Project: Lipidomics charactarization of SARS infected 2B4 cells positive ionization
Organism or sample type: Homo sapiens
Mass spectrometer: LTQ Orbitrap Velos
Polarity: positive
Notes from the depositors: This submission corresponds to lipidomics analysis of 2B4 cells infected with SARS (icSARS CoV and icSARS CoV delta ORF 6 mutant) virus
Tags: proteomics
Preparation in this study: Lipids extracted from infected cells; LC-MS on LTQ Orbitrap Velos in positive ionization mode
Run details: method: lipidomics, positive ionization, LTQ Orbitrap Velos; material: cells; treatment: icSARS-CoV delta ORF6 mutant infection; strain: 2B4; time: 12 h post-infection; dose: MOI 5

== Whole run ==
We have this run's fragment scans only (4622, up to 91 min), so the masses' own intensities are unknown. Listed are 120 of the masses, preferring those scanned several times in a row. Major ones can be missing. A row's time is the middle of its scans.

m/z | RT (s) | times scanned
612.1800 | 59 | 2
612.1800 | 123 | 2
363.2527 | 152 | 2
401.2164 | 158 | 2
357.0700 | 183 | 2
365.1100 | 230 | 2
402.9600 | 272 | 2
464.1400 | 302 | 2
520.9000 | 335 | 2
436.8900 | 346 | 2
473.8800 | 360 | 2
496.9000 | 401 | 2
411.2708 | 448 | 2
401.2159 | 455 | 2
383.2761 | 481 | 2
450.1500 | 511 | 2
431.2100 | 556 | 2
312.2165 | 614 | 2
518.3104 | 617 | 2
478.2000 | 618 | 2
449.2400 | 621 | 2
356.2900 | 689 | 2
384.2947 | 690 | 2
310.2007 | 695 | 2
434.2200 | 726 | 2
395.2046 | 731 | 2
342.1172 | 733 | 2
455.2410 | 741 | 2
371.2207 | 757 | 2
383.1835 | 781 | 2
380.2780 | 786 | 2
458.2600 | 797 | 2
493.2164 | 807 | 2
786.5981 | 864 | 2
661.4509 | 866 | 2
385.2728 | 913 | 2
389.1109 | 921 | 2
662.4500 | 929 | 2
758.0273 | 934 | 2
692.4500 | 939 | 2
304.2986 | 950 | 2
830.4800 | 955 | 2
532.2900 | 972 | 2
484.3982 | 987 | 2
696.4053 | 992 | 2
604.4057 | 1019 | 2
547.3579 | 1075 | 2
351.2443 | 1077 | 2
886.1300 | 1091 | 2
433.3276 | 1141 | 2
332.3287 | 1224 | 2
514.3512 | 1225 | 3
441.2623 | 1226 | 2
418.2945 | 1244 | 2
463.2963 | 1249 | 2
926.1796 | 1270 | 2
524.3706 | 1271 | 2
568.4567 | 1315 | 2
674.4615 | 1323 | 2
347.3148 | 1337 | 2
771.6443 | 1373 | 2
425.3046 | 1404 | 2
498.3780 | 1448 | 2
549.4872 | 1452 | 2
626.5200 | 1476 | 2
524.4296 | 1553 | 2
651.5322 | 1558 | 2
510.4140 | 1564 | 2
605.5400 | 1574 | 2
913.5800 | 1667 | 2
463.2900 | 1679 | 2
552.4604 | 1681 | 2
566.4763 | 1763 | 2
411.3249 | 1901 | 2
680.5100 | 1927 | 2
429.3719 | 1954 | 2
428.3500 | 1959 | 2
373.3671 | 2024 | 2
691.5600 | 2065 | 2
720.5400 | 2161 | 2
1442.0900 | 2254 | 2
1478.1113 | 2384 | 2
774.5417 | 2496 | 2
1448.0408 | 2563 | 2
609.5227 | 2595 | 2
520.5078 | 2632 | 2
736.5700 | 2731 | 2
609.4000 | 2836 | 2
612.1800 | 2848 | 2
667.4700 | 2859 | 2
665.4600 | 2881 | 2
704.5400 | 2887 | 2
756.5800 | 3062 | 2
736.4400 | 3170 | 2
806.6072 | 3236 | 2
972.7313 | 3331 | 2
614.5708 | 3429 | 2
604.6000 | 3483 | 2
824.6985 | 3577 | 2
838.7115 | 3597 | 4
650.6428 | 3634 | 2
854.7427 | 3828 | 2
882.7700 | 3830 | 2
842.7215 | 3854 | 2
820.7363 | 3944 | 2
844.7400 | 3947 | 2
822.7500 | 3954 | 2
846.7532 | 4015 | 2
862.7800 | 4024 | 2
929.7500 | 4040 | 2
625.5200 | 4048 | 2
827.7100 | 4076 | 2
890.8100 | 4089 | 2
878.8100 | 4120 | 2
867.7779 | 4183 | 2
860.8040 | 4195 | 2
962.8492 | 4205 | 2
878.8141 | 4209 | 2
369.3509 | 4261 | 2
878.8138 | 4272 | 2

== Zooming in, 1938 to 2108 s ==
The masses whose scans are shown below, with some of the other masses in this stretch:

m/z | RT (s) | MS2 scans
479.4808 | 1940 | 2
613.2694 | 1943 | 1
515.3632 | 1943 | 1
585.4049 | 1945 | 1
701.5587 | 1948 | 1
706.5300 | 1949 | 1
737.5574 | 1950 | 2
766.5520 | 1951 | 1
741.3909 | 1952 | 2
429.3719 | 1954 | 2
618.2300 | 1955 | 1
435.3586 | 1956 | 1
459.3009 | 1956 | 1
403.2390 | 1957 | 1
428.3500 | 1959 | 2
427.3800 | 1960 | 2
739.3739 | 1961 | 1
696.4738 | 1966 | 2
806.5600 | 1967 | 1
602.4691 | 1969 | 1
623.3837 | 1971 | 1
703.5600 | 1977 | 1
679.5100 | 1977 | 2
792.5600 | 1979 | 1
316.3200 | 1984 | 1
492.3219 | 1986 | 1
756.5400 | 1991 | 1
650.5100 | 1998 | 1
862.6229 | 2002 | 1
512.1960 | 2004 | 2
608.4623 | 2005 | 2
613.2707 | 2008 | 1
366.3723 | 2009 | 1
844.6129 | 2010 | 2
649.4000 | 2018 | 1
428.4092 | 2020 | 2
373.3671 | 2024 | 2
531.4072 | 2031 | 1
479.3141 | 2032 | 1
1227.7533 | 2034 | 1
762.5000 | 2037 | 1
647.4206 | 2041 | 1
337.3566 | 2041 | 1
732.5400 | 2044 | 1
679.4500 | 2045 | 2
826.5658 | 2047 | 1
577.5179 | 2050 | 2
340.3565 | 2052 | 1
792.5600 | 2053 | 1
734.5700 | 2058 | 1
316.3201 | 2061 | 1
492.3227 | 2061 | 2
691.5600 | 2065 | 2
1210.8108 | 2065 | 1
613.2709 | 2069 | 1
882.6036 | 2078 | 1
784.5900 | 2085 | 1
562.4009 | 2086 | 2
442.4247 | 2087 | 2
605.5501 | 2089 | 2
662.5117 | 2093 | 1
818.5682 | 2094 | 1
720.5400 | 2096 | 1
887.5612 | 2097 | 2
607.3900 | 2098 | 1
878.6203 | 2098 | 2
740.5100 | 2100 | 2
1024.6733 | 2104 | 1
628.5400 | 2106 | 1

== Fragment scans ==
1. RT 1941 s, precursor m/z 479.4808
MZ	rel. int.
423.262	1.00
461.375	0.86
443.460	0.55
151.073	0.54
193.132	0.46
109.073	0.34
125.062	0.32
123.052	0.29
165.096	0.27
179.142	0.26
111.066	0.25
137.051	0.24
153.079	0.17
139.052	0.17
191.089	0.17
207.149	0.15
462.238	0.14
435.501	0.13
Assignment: Neutral losses: 2 H2O to 443.460. Fragments with one fitting formula: 111.066 C4H7N4+.

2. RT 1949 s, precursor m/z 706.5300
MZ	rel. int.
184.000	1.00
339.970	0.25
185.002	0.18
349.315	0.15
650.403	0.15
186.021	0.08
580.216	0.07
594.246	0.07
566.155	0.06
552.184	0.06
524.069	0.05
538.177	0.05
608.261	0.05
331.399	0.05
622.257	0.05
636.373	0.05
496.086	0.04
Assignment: Ranked ion formulas (unconfirmed): C38H78NO6P2+ 0.12.

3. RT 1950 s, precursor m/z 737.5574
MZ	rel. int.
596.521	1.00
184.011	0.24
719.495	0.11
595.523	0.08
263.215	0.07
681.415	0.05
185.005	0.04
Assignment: Likely the lipid SM 37:5;O2 (C42H77N2O6P, [M+H]+). This scan alone may not settle the call. (p = 0.80).
Annotated peaks: 595.523 C37H72O3P+

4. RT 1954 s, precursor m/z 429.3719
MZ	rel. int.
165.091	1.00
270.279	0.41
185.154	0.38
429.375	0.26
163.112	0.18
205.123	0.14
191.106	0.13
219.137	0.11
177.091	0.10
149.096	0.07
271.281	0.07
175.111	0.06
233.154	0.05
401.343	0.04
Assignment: Tentative composition C29H49O2+. (p = 0.89). Class: Prenol lipids.
Annotated peaks: 149.096 C10H13O+; 163.112 C11H15O+; 165.091 C10H13O2+; 175.111 C12H15O+; 177.091 C11H13O2+; 185.154 C11H21O2+; 191.106 C12H15O2+; 205.123 C13H17O2+; 219.137 C14H19O2+; 233.154 C15H21O2+; 401.343 C27H45O2+ loss of C2H4; 429.375 precursor

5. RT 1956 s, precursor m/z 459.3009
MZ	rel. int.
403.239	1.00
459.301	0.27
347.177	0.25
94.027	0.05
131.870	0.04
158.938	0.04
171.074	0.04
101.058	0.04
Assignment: Tentative composition C28H44O3P+. (p = 0.68).
Annotated peaks: 347.177 C20H28O3P+; 403.239 C24H36O3P+ loss of C4H8; 459.301 precursor
Chance of each structure for C28H43O3P [M+H]+: CCC(C)c1ccc(OP(=O)(CC(C)CC(C)(C)C)Oc2ccc(C(C)CC)cc2)cc1, p=27%; CCC(C)c1cccc(OP(=O)(CC(C)CC(C)(C)C)Oc2ccccc2C(C)CC)c1, p=12%; something else, p=61%

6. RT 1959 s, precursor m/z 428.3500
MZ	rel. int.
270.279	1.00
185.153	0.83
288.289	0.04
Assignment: Tentative composition C28H46NO2+. This scan alone may not settle the call. (p = 0.72).
Annotated peaks: 185.153 C11H21O2+; 270.279 C17H36NO+; 288.289 C17H38NO2+

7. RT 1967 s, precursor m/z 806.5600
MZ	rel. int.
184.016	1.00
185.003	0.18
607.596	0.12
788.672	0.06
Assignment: A weak lead: PC 38:7, C46H78NO8P, [M+H]+. What was isolated is the M+2 isotope of that ion. (p = 0.58)

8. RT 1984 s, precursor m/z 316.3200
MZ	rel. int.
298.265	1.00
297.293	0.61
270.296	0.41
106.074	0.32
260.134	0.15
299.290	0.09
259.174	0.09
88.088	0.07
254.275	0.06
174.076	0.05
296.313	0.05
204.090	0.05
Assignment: Tentative composition C19H42NO2+.

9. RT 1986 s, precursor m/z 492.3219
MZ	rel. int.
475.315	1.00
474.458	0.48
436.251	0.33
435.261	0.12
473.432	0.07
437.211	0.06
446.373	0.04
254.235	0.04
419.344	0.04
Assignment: Tentative composition C28H47NO4P+. Another ion of the same compound would help confirm this. Some main peaks are unassigned, so the spectrum may be mixed.

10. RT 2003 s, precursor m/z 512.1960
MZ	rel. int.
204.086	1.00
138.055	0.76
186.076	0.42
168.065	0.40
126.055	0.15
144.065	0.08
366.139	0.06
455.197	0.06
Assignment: Tentatively globo-H, CC(=O)NC1C(O)OC(CO)C(O)C1OC1OC(CO)C(O)C(O)C1OC1OC(C)C(O)C(O)C1O or a related isomer (C20H35NO15, [M+H-H2O]+). (p = 0.52). Class: Organooxygen compounds.
Annotated peaks: 126.055 C6H8NO2+; 138.055 C7H8NO2+; 144.065 C6H10NO3+; 168.065 C8H10NO3+; 186.076 C8H12NO4+; 204.086 C8H14NO5+; 366.139 C14H24NO10+
Chance of each structure for C20H35NO15 [M+H-H2O]+: globo-H, CC(=O)NC1C(O)OC(CO)C(O)C1OC1OC(CO)C(O)C(O)C1OC1OC(C)C(O)C(O)C1O, p=27%; Glycan Le-X Trisaccharide, CC(=O)NC1C(O)OC(CO)C(OC2OC(CO)C(O)C(O)C2O)C1OC1OC(C)C(O)C(O)C1O, p=8%; Glycan Le-A Trisaccharide, CC(=O)NC1C(O)OC(CO)C(OC2OC(C)C(O)C(O)C2O)C1OC1OC(CO)C(O)C(O)C1O, p=6%; something else, p=59%

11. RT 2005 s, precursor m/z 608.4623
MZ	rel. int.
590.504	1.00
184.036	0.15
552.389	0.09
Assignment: The ion is C32H67NO7P+. This scan alone may not settle the call. Some main peaks are unassigned, so the spectrum may be mixed.

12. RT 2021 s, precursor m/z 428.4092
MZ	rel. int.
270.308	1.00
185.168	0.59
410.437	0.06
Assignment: Tentative composition C26H54NO3+. Some main peaks are unassigned, so the spectrum may be mixed.

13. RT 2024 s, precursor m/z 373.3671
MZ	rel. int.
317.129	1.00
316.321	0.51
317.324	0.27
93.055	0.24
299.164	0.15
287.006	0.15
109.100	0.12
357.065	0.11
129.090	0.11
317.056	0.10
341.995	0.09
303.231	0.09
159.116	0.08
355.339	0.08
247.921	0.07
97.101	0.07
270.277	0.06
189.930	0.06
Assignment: Fragments with one fitting formula: 159.116 C12H15+, 97.101 C7H13+, 93.055 C3H9O3+.

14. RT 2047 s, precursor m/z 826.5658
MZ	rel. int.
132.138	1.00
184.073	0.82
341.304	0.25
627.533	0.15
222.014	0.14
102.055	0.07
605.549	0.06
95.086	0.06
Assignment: Fragments with one fitting formula: 132.138 C7H18NO+, 102.055 C4H8NO2+, 95.086 C7H11+.

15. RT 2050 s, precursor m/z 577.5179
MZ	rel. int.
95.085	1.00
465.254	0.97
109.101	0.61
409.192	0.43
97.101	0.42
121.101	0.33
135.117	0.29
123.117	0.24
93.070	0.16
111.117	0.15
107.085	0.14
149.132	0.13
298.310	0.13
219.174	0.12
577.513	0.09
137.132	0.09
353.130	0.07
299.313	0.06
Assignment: Tentative composition C37H69O4+.
Annotated peaks: 93.070 C7H9+; 95.085 C7H11+; 97.101 C7H13+; 107.085 C8H11+; 109.101 C8H13+; 111.117 C8H15+; 121.101 C9H13+; 123.117 C9H15+; 135.117 C10H15+; 137.132 C10H17+; 149.132 C11H17+; 219.174 C15H23O+; 577.513 precursor

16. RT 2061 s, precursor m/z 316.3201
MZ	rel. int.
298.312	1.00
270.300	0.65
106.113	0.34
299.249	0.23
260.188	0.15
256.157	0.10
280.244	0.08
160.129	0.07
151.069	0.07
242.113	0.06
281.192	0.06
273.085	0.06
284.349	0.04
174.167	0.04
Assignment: The ion is C19H42NO2+.

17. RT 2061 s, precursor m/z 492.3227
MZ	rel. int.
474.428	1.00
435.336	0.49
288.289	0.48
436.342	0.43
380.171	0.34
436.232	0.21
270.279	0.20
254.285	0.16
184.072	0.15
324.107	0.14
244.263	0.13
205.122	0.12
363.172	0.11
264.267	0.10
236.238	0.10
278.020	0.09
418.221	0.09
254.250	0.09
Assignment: Tentative composition C28H47NO4P+. Another ion of the same compound would help confirm this.

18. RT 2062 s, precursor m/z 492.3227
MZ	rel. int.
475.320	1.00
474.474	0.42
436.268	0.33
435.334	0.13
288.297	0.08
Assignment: Tentative composition C28H47NO4P+. Another ion of the same compound would help confirm this. (p = 0.87).
Annotated peaks: 475.320 C28H46NO3P+•

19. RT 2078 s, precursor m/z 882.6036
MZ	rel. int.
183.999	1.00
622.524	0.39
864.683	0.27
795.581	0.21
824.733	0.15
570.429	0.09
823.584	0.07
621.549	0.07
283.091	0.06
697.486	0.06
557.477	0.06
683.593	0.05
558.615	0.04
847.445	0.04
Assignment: A weak lead: PC 44:10, C52H84NO8P, [M+H]+. This scan alone may not settle the call. (p = 0.62).
Annotated peaks: 183.999 C3H7NO6P+; 795.581 C52H77NO5+•

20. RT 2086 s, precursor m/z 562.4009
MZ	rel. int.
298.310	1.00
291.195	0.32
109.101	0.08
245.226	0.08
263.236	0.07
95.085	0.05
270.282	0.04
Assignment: Fragments with one fitting formula: 109.101 C8H13+, 95.085 C7H11+. Ranked ion formulas (unconfirmed): C33H57NO4P+ 0.24.

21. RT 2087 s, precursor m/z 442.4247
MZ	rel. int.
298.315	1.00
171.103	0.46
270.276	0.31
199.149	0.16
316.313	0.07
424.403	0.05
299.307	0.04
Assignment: The ion is C27H56NO3+. This scan alone may not settle the call.

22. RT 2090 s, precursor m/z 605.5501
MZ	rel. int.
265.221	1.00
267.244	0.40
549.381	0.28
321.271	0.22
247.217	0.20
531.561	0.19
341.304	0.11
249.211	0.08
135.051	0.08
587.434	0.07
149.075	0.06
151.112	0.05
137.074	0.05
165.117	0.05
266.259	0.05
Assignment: The ion is C39H73O4+. This scan alone may not settle the call. Some main peaks are unassigned, so the spectrum may be mixed.

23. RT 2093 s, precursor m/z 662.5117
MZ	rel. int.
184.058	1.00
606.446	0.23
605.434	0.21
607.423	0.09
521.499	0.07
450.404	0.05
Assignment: Tentative composition C36H73NO7P+. This scan alone may not settle the call.

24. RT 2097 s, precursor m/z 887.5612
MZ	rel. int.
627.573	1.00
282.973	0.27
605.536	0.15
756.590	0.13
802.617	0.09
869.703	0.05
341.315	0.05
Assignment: C45H85NaO13P+; most likely C45H85O13P as [M+Na]+. No structure assigned. (p = 0.93). Class: Glycerophospholipids. This scan alone may not settle the call.
Annotated peaks: 627.573 C42H75O3+

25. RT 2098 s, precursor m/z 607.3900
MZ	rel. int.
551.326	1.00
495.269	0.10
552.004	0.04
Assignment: C38H56O4P+; most likely C38H55O4P as [M+H]+. No structure assigned. This scan alone may not settle the call. (p = 0.75).
Annotated peaks: 551.326 C34H48O4P+ loss of C4H8
Chance of each structure for C38H55O4P [M+H]+: CC(C)(C)c1ccc(OP(=O)(Oc2ccc(C(C)(C)C)cc2C(C)(C)C)Oc2ccc(C(C)(C)C)cc2C(C)(C)C)cc1 (in silico), p=11%; (2-tert-butylphenyl) bis(2,4-ditert-butylphenyl) phosphate, CC(C)(C)c1ccc(OP(=O)(Oc2ccccc2C(C)(C)C)Oc2ccc(C(C)(C)C)cc2C(C)(C)C)c(C(C)(C)C)c1, p=3%; something else, p=86%

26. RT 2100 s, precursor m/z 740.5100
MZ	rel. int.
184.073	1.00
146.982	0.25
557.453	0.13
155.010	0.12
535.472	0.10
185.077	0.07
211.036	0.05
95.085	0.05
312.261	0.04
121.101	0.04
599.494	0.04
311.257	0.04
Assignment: Tentative composition C41H73NO8P+. What was isolated is the M+2 isotope of that ion. (p = 0.71)

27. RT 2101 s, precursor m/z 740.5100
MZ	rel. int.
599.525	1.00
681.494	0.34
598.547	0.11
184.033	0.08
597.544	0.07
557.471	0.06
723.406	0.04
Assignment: Tentative composition C41H73NO8P+. What was isolated is the M+2 isotope of that ion.

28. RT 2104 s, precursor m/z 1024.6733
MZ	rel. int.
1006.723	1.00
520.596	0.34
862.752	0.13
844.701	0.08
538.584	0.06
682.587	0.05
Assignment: Tentative composition C52H98NO18+. This scan alone may not settle the call. Some main peaks are unassigned, so the spectrum may be mixed.

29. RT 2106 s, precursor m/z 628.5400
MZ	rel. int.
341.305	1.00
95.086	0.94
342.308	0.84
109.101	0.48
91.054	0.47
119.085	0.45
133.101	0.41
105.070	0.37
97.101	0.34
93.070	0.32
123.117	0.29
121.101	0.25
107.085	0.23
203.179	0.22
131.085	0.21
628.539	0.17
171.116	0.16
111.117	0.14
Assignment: Fragments with one fitting formula: 171.116 C13H15+, 133.101 C10H13+, 131.085 C10H11+, 123.117 C9H15+, 121.101 C9H13+, 119.085 C9H11+, 111.117 C8H15+, 109.101 C8H13+, 107.085 C8H11+, 105.070 C8H9+, 97.101 C7H13+, 95.086 C7H11+, 93.070 C7H9+, 91.054 C7H7+.

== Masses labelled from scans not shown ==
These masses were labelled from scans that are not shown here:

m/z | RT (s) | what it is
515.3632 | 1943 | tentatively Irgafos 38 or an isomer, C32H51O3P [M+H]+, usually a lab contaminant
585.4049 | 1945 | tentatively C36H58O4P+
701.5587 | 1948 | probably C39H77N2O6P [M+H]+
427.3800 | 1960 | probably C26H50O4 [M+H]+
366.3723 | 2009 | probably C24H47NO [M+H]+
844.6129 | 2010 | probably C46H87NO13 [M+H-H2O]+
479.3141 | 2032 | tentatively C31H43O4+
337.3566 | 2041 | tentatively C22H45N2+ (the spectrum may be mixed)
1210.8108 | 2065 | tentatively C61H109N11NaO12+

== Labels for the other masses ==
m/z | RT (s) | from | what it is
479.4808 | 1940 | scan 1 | unknown
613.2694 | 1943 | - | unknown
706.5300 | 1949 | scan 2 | unknown
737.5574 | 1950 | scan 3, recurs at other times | likely SM 37:5;O2, C42H77N2O6P [M+H]+ (perhaps background, or a peak's tail)
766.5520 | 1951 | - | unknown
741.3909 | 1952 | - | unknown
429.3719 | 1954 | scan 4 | tentatively C29H49O2+
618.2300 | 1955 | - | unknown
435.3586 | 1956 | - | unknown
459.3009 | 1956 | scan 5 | tentatively C28H44O3P+
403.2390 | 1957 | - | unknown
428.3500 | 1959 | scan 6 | tentatively C28H46NO2+
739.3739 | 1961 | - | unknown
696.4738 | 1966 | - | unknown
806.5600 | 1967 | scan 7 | perhaps an isotope peak of C46H79NO8P+
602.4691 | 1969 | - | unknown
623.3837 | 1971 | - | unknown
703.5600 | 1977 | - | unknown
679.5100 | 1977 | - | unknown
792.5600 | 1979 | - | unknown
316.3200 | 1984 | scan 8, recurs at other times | tentatively C19H42NO2+ (perhaps background, or a peak's tail)
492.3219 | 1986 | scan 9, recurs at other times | tentatively C28H47NO4P+ (the spectrum may be mixed) (perhaps background, or a peak's tail)
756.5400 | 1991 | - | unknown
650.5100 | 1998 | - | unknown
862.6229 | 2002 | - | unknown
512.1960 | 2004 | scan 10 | tentatively globo-H or an isomer, C20H35NO15 [M+H-H2O]+
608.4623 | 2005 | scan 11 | probably C32H67NO7P+ (the spectrum may be mixed)
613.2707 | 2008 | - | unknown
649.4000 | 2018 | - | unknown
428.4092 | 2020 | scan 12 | tentatively C26H54NO3+ (the spectrum may be mixed)
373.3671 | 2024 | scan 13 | unknown
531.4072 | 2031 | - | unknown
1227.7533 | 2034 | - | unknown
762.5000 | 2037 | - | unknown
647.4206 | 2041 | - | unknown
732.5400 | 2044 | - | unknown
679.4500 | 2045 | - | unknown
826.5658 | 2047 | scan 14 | unknown
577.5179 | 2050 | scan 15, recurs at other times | tentatively C37H69O4+ (perhaps background, or a peak's tail)
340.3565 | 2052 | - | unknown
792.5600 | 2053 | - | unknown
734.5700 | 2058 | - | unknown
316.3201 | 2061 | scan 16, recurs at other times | probably C19H42NO2+ (perhaps background, or a peak's tail)
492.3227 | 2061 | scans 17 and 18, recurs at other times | tentatively C28H47NO4P+ (perhaps background, or a peak's tail)
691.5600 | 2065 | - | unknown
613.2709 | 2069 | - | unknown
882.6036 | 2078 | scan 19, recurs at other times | tentatively PC 44:10, C52H84NO8P [M+H]+ (perhaps background, or a peak's tail)
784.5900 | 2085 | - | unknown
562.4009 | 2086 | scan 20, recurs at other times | unknown (perhaps background, or a peak's tail)
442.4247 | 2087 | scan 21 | probably C27H56NO3+
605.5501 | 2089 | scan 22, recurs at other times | probably C39H73O4+ (the spectrum may be mixed) (perhaps background, or a peak's tail)
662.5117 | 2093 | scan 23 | tentatively C36H73NO7P+
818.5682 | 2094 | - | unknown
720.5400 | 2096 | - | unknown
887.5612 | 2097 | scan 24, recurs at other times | probably C45H85O13P [M+Na]+ (perhaps background, or a peak's tail)
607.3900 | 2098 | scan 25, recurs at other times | probably C38H55O4P [M+H]+ (perhaps background, or a peak's tail)
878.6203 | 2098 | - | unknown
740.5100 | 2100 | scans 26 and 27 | perhaps an isotope peak of C41H73NO8P+
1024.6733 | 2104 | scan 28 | tentatively C52H98NO18+ (the spectrum may be mixed)
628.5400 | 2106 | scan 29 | unknown